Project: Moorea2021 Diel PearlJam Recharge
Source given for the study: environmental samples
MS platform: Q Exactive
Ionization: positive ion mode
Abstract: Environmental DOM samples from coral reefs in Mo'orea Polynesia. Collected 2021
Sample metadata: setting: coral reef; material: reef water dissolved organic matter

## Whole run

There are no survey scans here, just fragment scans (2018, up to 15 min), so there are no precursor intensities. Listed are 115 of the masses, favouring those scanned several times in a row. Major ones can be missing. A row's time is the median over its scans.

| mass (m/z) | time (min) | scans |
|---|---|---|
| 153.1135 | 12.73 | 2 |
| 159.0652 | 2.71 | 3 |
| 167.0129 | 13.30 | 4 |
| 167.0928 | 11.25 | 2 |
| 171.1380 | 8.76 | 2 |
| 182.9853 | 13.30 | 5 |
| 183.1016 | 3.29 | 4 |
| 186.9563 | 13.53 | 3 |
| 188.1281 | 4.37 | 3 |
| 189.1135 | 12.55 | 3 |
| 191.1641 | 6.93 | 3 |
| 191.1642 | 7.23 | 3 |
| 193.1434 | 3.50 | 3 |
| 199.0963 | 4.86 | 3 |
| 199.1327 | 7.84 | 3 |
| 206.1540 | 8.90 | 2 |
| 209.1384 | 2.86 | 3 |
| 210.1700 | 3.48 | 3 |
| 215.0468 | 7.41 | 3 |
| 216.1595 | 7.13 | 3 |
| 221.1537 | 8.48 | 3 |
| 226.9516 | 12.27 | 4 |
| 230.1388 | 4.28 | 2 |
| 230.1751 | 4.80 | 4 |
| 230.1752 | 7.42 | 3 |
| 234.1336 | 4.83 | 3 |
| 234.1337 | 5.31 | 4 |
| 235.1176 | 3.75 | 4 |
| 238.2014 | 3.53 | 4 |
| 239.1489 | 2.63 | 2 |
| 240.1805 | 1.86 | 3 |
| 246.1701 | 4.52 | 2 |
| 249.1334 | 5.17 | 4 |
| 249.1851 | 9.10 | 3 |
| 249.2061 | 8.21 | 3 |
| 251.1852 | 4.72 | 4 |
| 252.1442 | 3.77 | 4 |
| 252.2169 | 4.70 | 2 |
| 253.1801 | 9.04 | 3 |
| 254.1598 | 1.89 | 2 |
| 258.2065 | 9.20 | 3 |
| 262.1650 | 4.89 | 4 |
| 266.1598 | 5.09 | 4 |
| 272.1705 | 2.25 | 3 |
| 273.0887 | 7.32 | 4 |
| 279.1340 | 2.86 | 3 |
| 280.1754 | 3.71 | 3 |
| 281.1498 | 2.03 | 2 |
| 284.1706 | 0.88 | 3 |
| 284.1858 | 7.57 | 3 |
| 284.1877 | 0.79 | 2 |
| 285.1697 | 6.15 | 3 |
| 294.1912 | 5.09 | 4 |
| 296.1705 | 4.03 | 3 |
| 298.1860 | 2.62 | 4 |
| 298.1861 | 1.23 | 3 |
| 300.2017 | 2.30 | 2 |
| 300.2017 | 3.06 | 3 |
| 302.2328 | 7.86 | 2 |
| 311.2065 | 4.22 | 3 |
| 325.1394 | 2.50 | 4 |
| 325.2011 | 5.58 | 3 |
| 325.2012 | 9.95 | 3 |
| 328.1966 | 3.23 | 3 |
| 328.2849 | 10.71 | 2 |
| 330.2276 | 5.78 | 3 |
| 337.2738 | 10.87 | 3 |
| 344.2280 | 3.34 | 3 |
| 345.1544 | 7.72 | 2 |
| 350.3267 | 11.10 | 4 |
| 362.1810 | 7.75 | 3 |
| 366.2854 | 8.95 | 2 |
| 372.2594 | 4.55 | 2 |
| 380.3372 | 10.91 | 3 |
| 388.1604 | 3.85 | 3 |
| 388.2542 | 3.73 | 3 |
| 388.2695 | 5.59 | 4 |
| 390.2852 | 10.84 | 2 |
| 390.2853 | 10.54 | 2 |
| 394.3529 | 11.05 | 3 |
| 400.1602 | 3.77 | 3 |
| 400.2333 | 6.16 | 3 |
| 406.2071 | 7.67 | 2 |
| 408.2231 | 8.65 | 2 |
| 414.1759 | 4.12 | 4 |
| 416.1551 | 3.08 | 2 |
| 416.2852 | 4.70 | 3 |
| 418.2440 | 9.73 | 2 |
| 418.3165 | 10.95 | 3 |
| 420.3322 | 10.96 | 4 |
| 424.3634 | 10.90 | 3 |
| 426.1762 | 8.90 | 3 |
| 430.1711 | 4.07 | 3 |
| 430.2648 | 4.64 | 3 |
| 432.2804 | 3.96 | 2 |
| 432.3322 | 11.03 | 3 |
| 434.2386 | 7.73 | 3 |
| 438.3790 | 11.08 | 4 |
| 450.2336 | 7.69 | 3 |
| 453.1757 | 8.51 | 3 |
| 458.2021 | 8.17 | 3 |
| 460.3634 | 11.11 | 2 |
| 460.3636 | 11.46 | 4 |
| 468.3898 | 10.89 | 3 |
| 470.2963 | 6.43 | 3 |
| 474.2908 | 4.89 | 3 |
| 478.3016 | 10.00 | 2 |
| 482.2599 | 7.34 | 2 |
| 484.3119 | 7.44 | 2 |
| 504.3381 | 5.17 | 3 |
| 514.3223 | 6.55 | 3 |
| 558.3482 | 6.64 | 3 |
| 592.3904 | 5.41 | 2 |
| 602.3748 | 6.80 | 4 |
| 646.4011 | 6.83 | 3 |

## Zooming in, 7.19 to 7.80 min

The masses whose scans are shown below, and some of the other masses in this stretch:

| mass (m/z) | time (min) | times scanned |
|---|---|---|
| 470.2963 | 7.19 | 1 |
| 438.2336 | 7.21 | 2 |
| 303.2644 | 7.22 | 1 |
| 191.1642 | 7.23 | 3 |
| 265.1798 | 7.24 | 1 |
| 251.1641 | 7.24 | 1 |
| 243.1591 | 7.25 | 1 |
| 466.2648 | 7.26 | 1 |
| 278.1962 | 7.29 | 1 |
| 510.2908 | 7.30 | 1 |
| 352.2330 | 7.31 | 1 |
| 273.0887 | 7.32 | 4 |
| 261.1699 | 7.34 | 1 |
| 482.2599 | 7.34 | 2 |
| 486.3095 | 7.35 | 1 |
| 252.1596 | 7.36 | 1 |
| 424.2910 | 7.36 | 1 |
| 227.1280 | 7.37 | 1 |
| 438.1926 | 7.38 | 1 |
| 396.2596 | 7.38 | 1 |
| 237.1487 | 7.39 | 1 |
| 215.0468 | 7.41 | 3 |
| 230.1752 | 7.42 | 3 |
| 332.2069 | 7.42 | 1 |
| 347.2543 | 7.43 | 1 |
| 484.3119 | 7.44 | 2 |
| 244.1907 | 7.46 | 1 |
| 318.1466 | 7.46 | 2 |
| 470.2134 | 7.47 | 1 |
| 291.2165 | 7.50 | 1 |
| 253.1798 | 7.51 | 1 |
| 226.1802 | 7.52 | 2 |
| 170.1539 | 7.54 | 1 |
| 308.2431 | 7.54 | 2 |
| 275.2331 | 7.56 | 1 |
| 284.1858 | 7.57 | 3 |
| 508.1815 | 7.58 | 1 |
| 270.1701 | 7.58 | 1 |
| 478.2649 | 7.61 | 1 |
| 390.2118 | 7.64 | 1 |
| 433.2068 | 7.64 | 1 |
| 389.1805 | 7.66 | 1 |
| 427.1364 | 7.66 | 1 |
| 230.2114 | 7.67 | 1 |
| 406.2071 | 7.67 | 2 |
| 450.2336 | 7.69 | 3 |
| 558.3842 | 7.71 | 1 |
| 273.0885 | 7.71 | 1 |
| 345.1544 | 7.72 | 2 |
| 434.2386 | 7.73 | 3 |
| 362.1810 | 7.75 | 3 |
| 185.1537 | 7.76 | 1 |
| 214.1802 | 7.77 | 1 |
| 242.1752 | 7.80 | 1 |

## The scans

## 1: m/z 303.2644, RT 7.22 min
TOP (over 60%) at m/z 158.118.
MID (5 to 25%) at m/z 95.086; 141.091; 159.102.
Candidate ion formulas, none certain: C16H35N2O3+, score 0.51. If C16H35N2O3+: assigned ions: 159.102 C8H15O3+, 158.118 C8H16NO2+, 141.091 C8H13O2+, 95.086 C7H11+.

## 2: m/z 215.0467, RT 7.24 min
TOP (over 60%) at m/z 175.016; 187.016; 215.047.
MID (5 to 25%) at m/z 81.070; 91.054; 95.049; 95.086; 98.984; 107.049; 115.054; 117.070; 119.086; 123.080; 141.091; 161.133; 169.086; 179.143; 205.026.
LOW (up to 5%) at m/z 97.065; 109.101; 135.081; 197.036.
Likely formula C9H11O4P ([M+H]+, ion C9H12O4P+). Confidence 0.89.
Peak formulas, by exact mass: 81.070 = C6H9+; 91.054 = C7H7+; 95.049 = C6H7O+; 95.086 = C7H11+; 98.984 = H4O4P+; 107.049 = C7H7O+; 115.054 = C9H7+; 117.070 = C9H9+ (H3PO4 lost); 119.086 = C9H11+ (HO4P lost); 123.080 = C8H11O+ (CHO3P lost); 135.081 = C9H11O+ (HPO3 lost); 175.016 = C6H8O4P+ (C3H4 lost); 187.016 = C7H8O4P+ (C2H4 lost); 197.036 = C9H10O3P+ (H2O lost); 215.047 = C9H12O4P+ precursor

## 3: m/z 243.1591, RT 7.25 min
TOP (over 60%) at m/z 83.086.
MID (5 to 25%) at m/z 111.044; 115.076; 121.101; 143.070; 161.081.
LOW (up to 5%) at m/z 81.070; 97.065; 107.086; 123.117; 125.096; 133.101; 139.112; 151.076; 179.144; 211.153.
Likely formula C13H22O4 ([M+H]+, ion C13H23O4+). Confidence 0.81.
Peak formulas, by exact mass: 83.086 = C6H11+; 107.086 = C8H11+; 111.044 = C6H7O2+; 115.076 = C6H11O2+; 121.101 = C9H13+; 123.117 = C9H15+; 143.070 = C7H11O3+; 161.081 = C7H13O4+ (C6H10 lost)
Ranked candidates for C13H22O4 [M+H]+: CCC=CCCOC(=O)CCCCCC(=O)O (in silico) (0.18); 1,8-dioxacyclopentadecane-9,15-dione, O=C1CCCCCC(=O)OCCCCCCO1 (0.07); other (0.75)

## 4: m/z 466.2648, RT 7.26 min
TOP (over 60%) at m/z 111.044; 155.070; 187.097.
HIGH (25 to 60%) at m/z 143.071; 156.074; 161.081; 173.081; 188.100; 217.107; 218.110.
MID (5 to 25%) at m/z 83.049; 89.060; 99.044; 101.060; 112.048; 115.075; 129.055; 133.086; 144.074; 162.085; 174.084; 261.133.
Likely formula C21H36O10 ([M+NH4]+, ion C21H40NO10+). Confidence 0.72.
Peak formulas, by exact mass: 83.049 = C5H7O+; 89.060 = C4H9O2+; 99.044 = C5H7O2+; 101.060 = C5H9O2+; 111.044 = C6H7O2+; 115.075 = C6H11O2+; 129.055 = C6H9O3+; 133.086 = C6H13O3+; 143.071 = C7H11O3+; 155.070 = C8H11O3+; 161.081 = C7H13O4+; 173.081 = C8H13O4+; 187.097 = C9H15O4+; 217.107 = C10H17O5+; 261.133 = C12H21O6+

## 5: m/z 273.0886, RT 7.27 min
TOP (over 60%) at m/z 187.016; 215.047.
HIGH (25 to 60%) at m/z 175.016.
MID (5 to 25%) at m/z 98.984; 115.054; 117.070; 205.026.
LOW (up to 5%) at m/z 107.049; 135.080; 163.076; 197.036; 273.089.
Ion formula probably C12H18O5P+. Confidence 0.78.
Peak formulas, by exact mass: 98.984 = H4O4P+; 107.049 = C7H7O+; 115.054 = C9H7+; 117.070 = C9H9+; 175.016 = C6H8O4P+ (C6H10O lost); 187.016 = C7H8O4P+ (C5H10O lost); 205.026 = C7H10O5P+ (C5H8 lost); 215.047 = C9H12O4P+ (C3H6O lost); 273.089 = C12H18O5P+ precursor

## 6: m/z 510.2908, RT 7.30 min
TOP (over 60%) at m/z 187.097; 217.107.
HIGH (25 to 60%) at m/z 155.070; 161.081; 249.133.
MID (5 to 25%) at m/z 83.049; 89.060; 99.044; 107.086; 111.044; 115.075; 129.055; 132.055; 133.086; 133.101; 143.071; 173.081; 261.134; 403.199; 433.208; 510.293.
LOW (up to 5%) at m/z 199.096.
Likely formula C23H40O11 ([M+NH4]+, ion C23H44NO11+). Confidence 0.86.
Peak formulas, by exact mass: 83.049 = C5H7O+; 89.060 = C4H9O2+; 99.044 = C5H7O2+; 107.086 = C8H11+; 111.044 = C6H7O2+; 115.075 = C6H11O2+; 129.055 = C6H9O3+; 133.086 = C6H13O3+; 133.101 = C10H13+; 143.071 = C7H11O3+; 155.070 = C8H11O3+; 161.081 = C7H13O4+; 173.081 = C8H13O4+; 187.097 = C9H15O4+; 199.096 = C10H15O4+; 217.107 = C10H17O5+; 249.133 = C11H21O6+; 261.134 = C12H21O6+; 433.208 = C20H33O10+; 510.293 = C23H44NO11+ precursor

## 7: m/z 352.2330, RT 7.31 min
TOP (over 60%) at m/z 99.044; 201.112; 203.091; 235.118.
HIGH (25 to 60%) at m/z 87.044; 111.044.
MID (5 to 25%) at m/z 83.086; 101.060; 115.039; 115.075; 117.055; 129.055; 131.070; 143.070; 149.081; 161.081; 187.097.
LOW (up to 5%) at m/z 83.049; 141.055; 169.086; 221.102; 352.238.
Likely formula C16H30O7 ([M+NH4]+, ion C16H34NO7+). Confidence 0.90.
Peak formulas, by exact mass: 83.086 = C6H11+; 87.044 = C4H7O2+; 99.044 = C5H7O2+; 101.060 = C5H9O2+; 111.044 = C6H7O2+; 115.039 = C5H7O3+; 115.075 = C6H11O2+; 117.055 = C5H9O3+; 129.055 = C6H9O3+; 131.070 = C6H11O3+; 143.070 = C7H11O3+; 149.081 = C6H13O4+; 161.081 = C7H13O4+; 187.097 = C9H15O4+; 221.102 = C9H17O6+; 235.118 = C10H19O6+; 352.238 = C16H34NO7+ precursor

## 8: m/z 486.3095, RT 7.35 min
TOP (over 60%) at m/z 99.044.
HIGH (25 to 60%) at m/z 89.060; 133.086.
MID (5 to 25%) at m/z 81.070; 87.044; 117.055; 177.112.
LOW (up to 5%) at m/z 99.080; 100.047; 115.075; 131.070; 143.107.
By mass alone: 133.086 C6H13O3+, 117.055 C5H9O3+, 99.044 C5H7O2+, 89.060 C4H9O2+, 87.044 C4H7O2+, 81.070 C6H9+.

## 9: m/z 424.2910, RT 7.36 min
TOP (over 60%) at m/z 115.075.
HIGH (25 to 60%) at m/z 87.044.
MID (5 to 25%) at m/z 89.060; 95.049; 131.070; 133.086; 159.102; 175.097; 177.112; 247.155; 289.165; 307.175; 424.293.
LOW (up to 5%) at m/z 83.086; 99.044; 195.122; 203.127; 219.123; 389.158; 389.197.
Likely formula C20H38O8 ([M+NH4]+, ion C20H42NO8+). Confidence 0.83.
Peak formulas, by exact mass: 87.044 = C4H7O2+; 89.060 = C4H9O2+; 95.049 = C6H7O+; 115.075 = C6H11O2+; 131.070 = C6H11O3+; 133.086 = C6H13O3+; 159.102 = C8H15O3+; 175.097 = C8H15O4+; 177.112 = C8H17O4+; 219.123 = C10H19O5+; 247.155 = C12H23O5+; 307.175 = C14H27O7+; 424.293 = C20H42NO8+ precursor

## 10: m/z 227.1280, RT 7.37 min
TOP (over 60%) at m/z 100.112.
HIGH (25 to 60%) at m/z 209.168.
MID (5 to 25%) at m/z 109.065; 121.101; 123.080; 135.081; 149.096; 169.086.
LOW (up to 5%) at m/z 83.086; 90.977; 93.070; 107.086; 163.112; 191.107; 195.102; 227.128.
Likely formula C12H18O4 ([M+H]+, ion C12H19O4+). Much of the strong signal is not assigned to this ion.

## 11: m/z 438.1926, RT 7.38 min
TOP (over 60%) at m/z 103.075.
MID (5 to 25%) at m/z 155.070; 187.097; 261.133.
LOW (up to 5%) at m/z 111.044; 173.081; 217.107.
By mass alone: 155.070 C8H11O3+, 103.075 C5H11O2+. Candidate ion formulas, none certain: C25H28NO6+, score 0.40.

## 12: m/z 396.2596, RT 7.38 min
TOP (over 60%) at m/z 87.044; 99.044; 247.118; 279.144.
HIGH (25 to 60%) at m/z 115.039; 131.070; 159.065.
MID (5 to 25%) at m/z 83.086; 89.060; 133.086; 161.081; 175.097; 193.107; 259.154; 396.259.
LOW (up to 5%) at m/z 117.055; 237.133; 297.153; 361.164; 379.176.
By mass alone: 161.081 C7H13O4+, 159.065 C7H11O4+, 133.086 C6H13O3+, 131.070 C6H11O3+, 115.039 C5H7O3+, 99.044 C5H7O2+, 89.060 C4H9O2+, 87.044 C4H7O2+, 83.086 C6H11+. Candidate ion formulas, none certain: C18H38NO8+, score 0.43.

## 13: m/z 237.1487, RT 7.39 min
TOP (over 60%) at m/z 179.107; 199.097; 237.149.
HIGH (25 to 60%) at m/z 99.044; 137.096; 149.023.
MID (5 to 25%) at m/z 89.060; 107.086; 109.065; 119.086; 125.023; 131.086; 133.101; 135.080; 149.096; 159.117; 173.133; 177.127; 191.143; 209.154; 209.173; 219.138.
Ion formula C14H21O3+; adduct and structure open. Confidence 1.00.
Peak formulas, by exact mass: 99.044 = C5H7O2+; 107.086 = C8H11+; 109.065 = C7H9O+; 119.086 = C9H11+; 125.023 = C6H5O3+; 131.086 = C10H11+; 133.101 = C10H13+; 135.080 = C9H11O+; 137.096 = C9H13O+; 149.096 = C10H13O+ (C4H8O2 lost); 159.117 = C12H15+ (C2H6O3 lost); 173.133 = C13H17+ (CH2O2 + H2O lost); 177.127 = C12H17O+ (C2H4O2 lost); 179.107 = C11H15O2+ (C3H6O lost); 191.143 = C13H19O+ (CH2O2 lost); 209.154 = C13H21O2+ (CO lost); 219.138 = C14H19O2+ (H2O lost); 237.149 = C14H21O3+ precursor

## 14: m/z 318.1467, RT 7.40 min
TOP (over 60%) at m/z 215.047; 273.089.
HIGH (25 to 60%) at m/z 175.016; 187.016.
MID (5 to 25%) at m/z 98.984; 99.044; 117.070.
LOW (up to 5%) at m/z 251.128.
Losses from the precursor: C2H7N to 273.089. Candidate ion formulas, none certain: C14H25NO5P+, score 0.68. Top candidate: [M+H]+ of C14H24NO5P. If C14H25NO5P+: peaks explained: 273.089 C12H18O5P+, 215.047 C9H12O4P+, 187.016 C7H8O4P+, 175.016 C6H8O4P+, 117.070 C9H9+, 99.044 C5H7O2+, 98.984 H4O4P+.

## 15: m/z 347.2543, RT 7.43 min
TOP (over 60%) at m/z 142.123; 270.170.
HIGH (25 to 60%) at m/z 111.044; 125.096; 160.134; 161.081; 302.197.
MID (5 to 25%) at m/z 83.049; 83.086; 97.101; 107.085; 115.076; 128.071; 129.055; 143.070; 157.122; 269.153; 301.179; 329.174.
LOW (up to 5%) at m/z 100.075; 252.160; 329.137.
Likely formula C17H31NO5 ([M+NH4]+, ion C17H35N2O5+). Confidence 0.85.
Peak formulas, by exact mass: 83.049 = C5H7O+; 83.086 = C6H11+; 97.101 = C7H13+; 100.075 = C5H10NO+; 107.085 = C8H11+; 111.044 = C6H7O2+; 115.076 = C6H11O2+; 125.096 = C8H13O+; 128.071 = C6H10NO2+; 129.055 = C6H9O3+; 142.123 = C8H16NO+; 143.070 = C7H11O3+; 157.122 = C9H17O2+; 160.134 = C8H18NO2+; 161.081 = C7H13O4+; 252.160 = C14H22NO3+; 270.170 = C14H24NO4+; 302.197 = C15H28NO5+ (C2H7N lost)

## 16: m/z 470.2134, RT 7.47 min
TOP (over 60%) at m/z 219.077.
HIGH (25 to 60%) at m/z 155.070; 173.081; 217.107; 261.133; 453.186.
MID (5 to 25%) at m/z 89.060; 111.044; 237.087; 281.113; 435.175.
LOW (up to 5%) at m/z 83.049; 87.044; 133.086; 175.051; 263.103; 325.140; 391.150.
Ion formula C21H32N3O9+; adduct and structure open. This scan alone may not settle the call. Confidence 0.92.
Peak formulas, by exact mass: 89.060 = C4H9O2+; 111.044 = C6H7O2+; 133.086 = C6H13O3+; 155.070 = C8H11O3+; 173.081 = C8H13O4+; 175.051 = C9H7N2O2+; 217.107 = C10H17O5+; 219.077 = C11H11N2O3+; 237.087 = C11H13N2O4+; 261.133 = C12H21O6+; 281.113 = C13H17N2O5+; 453.186 = C21H29N2O9+ (NH3 lost)

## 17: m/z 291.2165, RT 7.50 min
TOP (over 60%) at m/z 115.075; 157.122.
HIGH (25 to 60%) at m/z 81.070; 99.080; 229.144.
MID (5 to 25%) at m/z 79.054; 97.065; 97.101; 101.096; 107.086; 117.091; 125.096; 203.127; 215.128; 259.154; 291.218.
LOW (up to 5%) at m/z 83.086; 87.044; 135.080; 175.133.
Ion formula probably C15H31O5+. This scan alone may not settle the call. Confidence 0.80.
Peak formulas, by exact mass: 79.054 = C6H7+; 81.070 = C6H9+; 83.086 = C6H11+; 87.044 = C4H7O2+; 97.065 = C6H9O+; 97.101 = C7H13+; 99.080 = C6H11O+; 101.096 = C6H13O+; 107.086 = C8H11+; 115.075 = C6H11O2+; 117.091 = C6H13O2+; 125.096 = C8H13O+; 157.122 = C9H17O2+; 203.127 = C10H19O4+ (C5H12O lost); 229.144 = C12H21O4+; 291.218 = C15H31O5+ precursor

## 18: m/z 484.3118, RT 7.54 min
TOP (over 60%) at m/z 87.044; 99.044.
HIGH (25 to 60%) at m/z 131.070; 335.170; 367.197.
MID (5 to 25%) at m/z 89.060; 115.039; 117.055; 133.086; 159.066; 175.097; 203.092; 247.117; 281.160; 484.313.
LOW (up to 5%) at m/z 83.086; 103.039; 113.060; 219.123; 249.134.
Ion formula probably C22H46NO10+. Confidence 0.62.
Peak formulas, by exact mass: 83.086 = C6H11+; 87.044 = C4H7O2+; 89.060 = C4H9O2+; 99.044 = C5H7O2+; 103.039 = C4H7O3+; 115.039 = C5H7O3+; 117.055 = C5H9O3+; 131.070 = C6H11O3+; 133.086 = C6H13O3+; 159.066 = C7H11O4+; 175.097 = C8H15O4+; 203.092 = C9H15O5+; 219.123 = C10H19O5+; 247.117 = C11H19O6+; 281.160 = C12H25O7+; 367.197 = C16H31O9+; 484.313 = C22H46NO10+ precursor

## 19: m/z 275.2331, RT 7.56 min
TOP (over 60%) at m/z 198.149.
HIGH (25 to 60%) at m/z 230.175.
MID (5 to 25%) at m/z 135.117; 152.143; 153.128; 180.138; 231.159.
Ion formula probably C14H31N2O3+. Confidence 0.67.
Peak formulas, by exact mass: 135.117 = C10H15+; 180.138 = C11H18NO+; 198.149 = C11H20NO2+; 230.175 = C12H24NO3+ (C2H7N lost)

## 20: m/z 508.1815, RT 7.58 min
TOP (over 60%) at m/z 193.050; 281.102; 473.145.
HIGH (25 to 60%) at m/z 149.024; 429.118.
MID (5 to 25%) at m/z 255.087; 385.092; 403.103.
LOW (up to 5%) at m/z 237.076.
Tentatively O=C(OCCO)c1ccc(C(=O)OCCOC(=O)c2ccc(C(=O)OCCOCCO)cc2)cc1 or a related isomer (C24H26O11, [M+NH4]+). Confidence 0.51.
Peak formulas, by exact mass: 149.024 = C8H5O3+; 193.050 = C10H9O4+; 255.087 = C12H15O6+; 281.102 = C14H17O6+; 403.103 = C20H19O9+; 429.118 = C22H21O9+; 473.145 = C24H25O10+ (H2O + NH3 lost)
Ranked candidates for C24H26O11 [M+NH4]+: O=C(OCCO)c1ccc(C(=O)OCCOC(=O)c2ccc(C(=O)OCCOCCO)cc2)cc1 (0.14); other (0.86)

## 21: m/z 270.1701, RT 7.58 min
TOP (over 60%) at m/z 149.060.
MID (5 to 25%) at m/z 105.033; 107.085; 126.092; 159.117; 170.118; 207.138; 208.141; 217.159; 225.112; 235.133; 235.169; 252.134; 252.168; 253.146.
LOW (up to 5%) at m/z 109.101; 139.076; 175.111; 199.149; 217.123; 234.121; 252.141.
Ion formula C14H24NO4+; adduct and structure open. Much of the strong signal is not assigned to this ion.

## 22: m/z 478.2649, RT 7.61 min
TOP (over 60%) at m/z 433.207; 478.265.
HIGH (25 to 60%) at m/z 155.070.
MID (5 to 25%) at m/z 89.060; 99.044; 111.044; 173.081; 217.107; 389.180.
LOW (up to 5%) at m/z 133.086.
Losses from the precursor: C2H7N to 433.207. Candidate ion formulas, none certain: C22H40NO10+, score 0.89. If C22H40NO10+: assigned product ions: 433.207 C20H33O10+, 389.180 C18H29O9+, 217.107 C10H17O5+, 173.081 C8H13O4+, 155.070 C8H11O3+, 111.044 C6H7O2+, 99.044 C5H7O2+, 89.060 C4H9O2+.

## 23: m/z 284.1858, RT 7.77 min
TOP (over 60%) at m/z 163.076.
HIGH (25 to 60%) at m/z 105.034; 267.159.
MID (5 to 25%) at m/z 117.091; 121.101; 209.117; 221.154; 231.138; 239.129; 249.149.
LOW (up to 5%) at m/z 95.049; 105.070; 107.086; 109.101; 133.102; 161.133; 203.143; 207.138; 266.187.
Likely formula C15H22O4 ([M+NH4]+, ion C15H26NO4+). Much of the strong signal is not assigned to this ion.

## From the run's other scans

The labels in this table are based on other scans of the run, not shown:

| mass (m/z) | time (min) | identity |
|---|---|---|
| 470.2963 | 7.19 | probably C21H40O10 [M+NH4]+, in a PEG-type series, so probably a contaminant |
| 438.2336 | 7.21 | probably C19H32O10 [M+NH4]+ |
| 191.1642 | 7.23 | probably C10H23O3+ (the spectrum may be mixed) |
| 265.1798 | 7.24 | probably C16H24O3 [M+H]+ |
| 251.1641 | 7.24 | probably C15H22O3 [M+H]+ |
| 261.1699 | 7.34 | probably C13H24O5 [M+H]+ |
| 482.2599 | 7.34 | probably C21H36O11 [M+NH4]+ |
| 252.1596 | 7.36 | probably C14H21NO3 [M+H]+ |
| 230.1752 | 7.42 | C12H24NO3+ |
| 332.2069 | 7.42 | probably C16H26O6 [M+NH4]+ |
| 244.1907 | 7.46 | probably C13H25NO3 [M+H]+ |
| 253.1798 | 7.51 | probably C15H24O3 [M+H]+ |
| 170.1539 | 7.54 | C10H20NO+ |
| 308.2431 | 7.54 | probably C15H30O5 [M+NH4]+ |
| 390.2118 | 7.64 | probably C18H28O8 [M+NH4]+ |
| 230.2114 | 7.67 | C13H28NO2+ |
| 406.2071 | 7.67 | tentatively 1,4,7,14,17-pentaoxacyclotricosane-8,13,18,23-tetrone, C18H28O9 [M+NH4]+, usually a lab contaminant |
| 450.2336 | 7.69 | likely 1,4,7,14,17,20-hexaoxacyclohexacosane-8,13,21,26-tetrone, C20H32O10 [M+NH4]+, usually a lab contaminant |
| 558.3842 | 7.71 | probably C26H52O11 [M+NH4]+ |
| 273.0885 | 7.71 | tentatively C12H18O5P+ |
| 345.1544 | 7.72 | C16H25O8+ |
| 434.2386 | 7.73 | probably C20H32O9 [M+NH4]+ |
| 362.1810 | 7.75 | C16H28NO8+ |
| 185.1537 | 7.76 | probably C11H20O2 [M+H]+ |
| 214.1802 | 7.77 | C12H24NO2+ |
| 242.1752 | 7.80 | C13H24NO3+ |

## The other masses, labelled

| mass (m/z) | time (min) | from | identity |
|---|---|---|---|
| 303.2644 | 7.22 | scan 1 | unassigned |
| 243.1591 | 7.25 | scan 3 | probably C13H22O4 [M+H]+ |
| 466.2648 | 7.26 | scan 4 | probably C21H36O10 [M+NH4]+ |
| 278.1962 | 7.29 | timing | probably [M+NH4]+ of the molecule that gives 261.1699 (C13H24O5) |
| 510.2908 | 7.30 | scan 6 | probably C23H40O11 [M+NH4]+ |
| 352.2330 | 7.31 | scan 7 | probably C16H30O7 [M+NH4]+ |
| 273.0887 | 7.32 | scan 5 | tentatively C12H18O5P+ |
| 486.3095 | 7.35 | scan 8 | unassigned |
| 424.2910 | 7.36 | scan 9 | probably C20H38O8 [M+NH4]+ |
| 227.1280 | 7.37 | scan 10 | probably C12H18O4 [M+H]+ (the spectrum may be mixed) |
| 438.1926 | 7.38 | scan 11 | unassigned |
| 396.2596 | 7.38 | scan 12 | unassigned |
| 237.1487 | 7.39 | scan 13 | C14H21O3+ |
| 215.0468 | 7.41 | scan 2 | probably C9H11O4P [M+H]+ |
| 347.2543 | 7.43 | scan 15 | probably C17H31NO5 [M+NH4]+ |
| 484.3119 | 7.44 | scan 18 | tentatively C22H46NO10+ |
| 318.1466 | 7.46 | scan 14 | unassigned |
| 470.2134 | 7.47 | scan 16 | probably C21H32N3O9+ |
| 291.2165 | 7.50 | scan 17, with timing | probably [M+H]+ of the molecule that gives 308.2431 (C15H30O5) |
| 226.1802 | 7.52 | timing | probably [M+H-H2O]+ of the molecule that gives 244.1907 (C13H25NO3) |
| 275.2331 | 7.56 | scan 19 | tentatively C14H31N2O3+ |
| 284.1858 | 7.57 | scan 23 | probably C15H22O4 [M+NH4]+ (the spectrum may be mixed) |
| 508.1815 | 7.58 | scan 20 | tentatively O=C(OCCO)c1ccc(C(=O)OCCOC(=O)c2ccc(C(=O)OCCOCCO)cc2)cc1 or an isomer, C24H26O11 [M+NH4]+, usually a lab contaminant |
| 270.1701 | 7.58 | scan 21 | probably C14H24NO4+ (the spectrum may be mixed) |
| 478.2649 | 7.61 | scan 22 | unassigned |
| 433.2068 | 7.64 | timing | probably [M+H]+ of the molecule that gives 450.2336 (C20H32O10), usually a lab contaminant |
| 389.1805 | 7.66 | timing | probably [M+H]+ of the molecule that gives 406.2071 (C18H28O9), usually a lab contaminant |
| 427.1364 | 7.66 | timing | probably [M+K]+ of the molecule that gives 406.2071 (C18H28O9), usually a lab contaminant |

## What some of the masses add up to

- At 7.34 min, 2 masses probably come from one molecule, C13H24O5: 261.1699 [M+H]+ and 278.1962 [M+NH4]+.
- At 7.46 min, 2 masses probably come from one molecule, C13H25NO3: 244.1907 [M+H]+ and 226.1802 [M+H-H2O]+.
- At 7.54 min, 2 masses probably come from one molecule, C15H30O5: 308.2431 [M+NH4]+ and 291.2165 [M+H]+.
- At 7.67 min, 3 masses probably come from one molecule, tentatively 1,4,7,14,17-pentaoxacyclotricosane-8,13,18,23-tetrone (C18H28O9), usually a lab contaminant: 406.2071 [M+NH4]+, 389.1805 [M+H]+ and 427.1364 [M+K]+.
- At 7.69 min, 2 masses probably come from one molecule, likely 1,4,7,14,17,20-hexaoxacyclohexacosane-8,13,21,26-tetrone (C20H32O10), usually a lab contaminant: 450.2336 [M+NH4]+ and 433.2068 [M+H]+.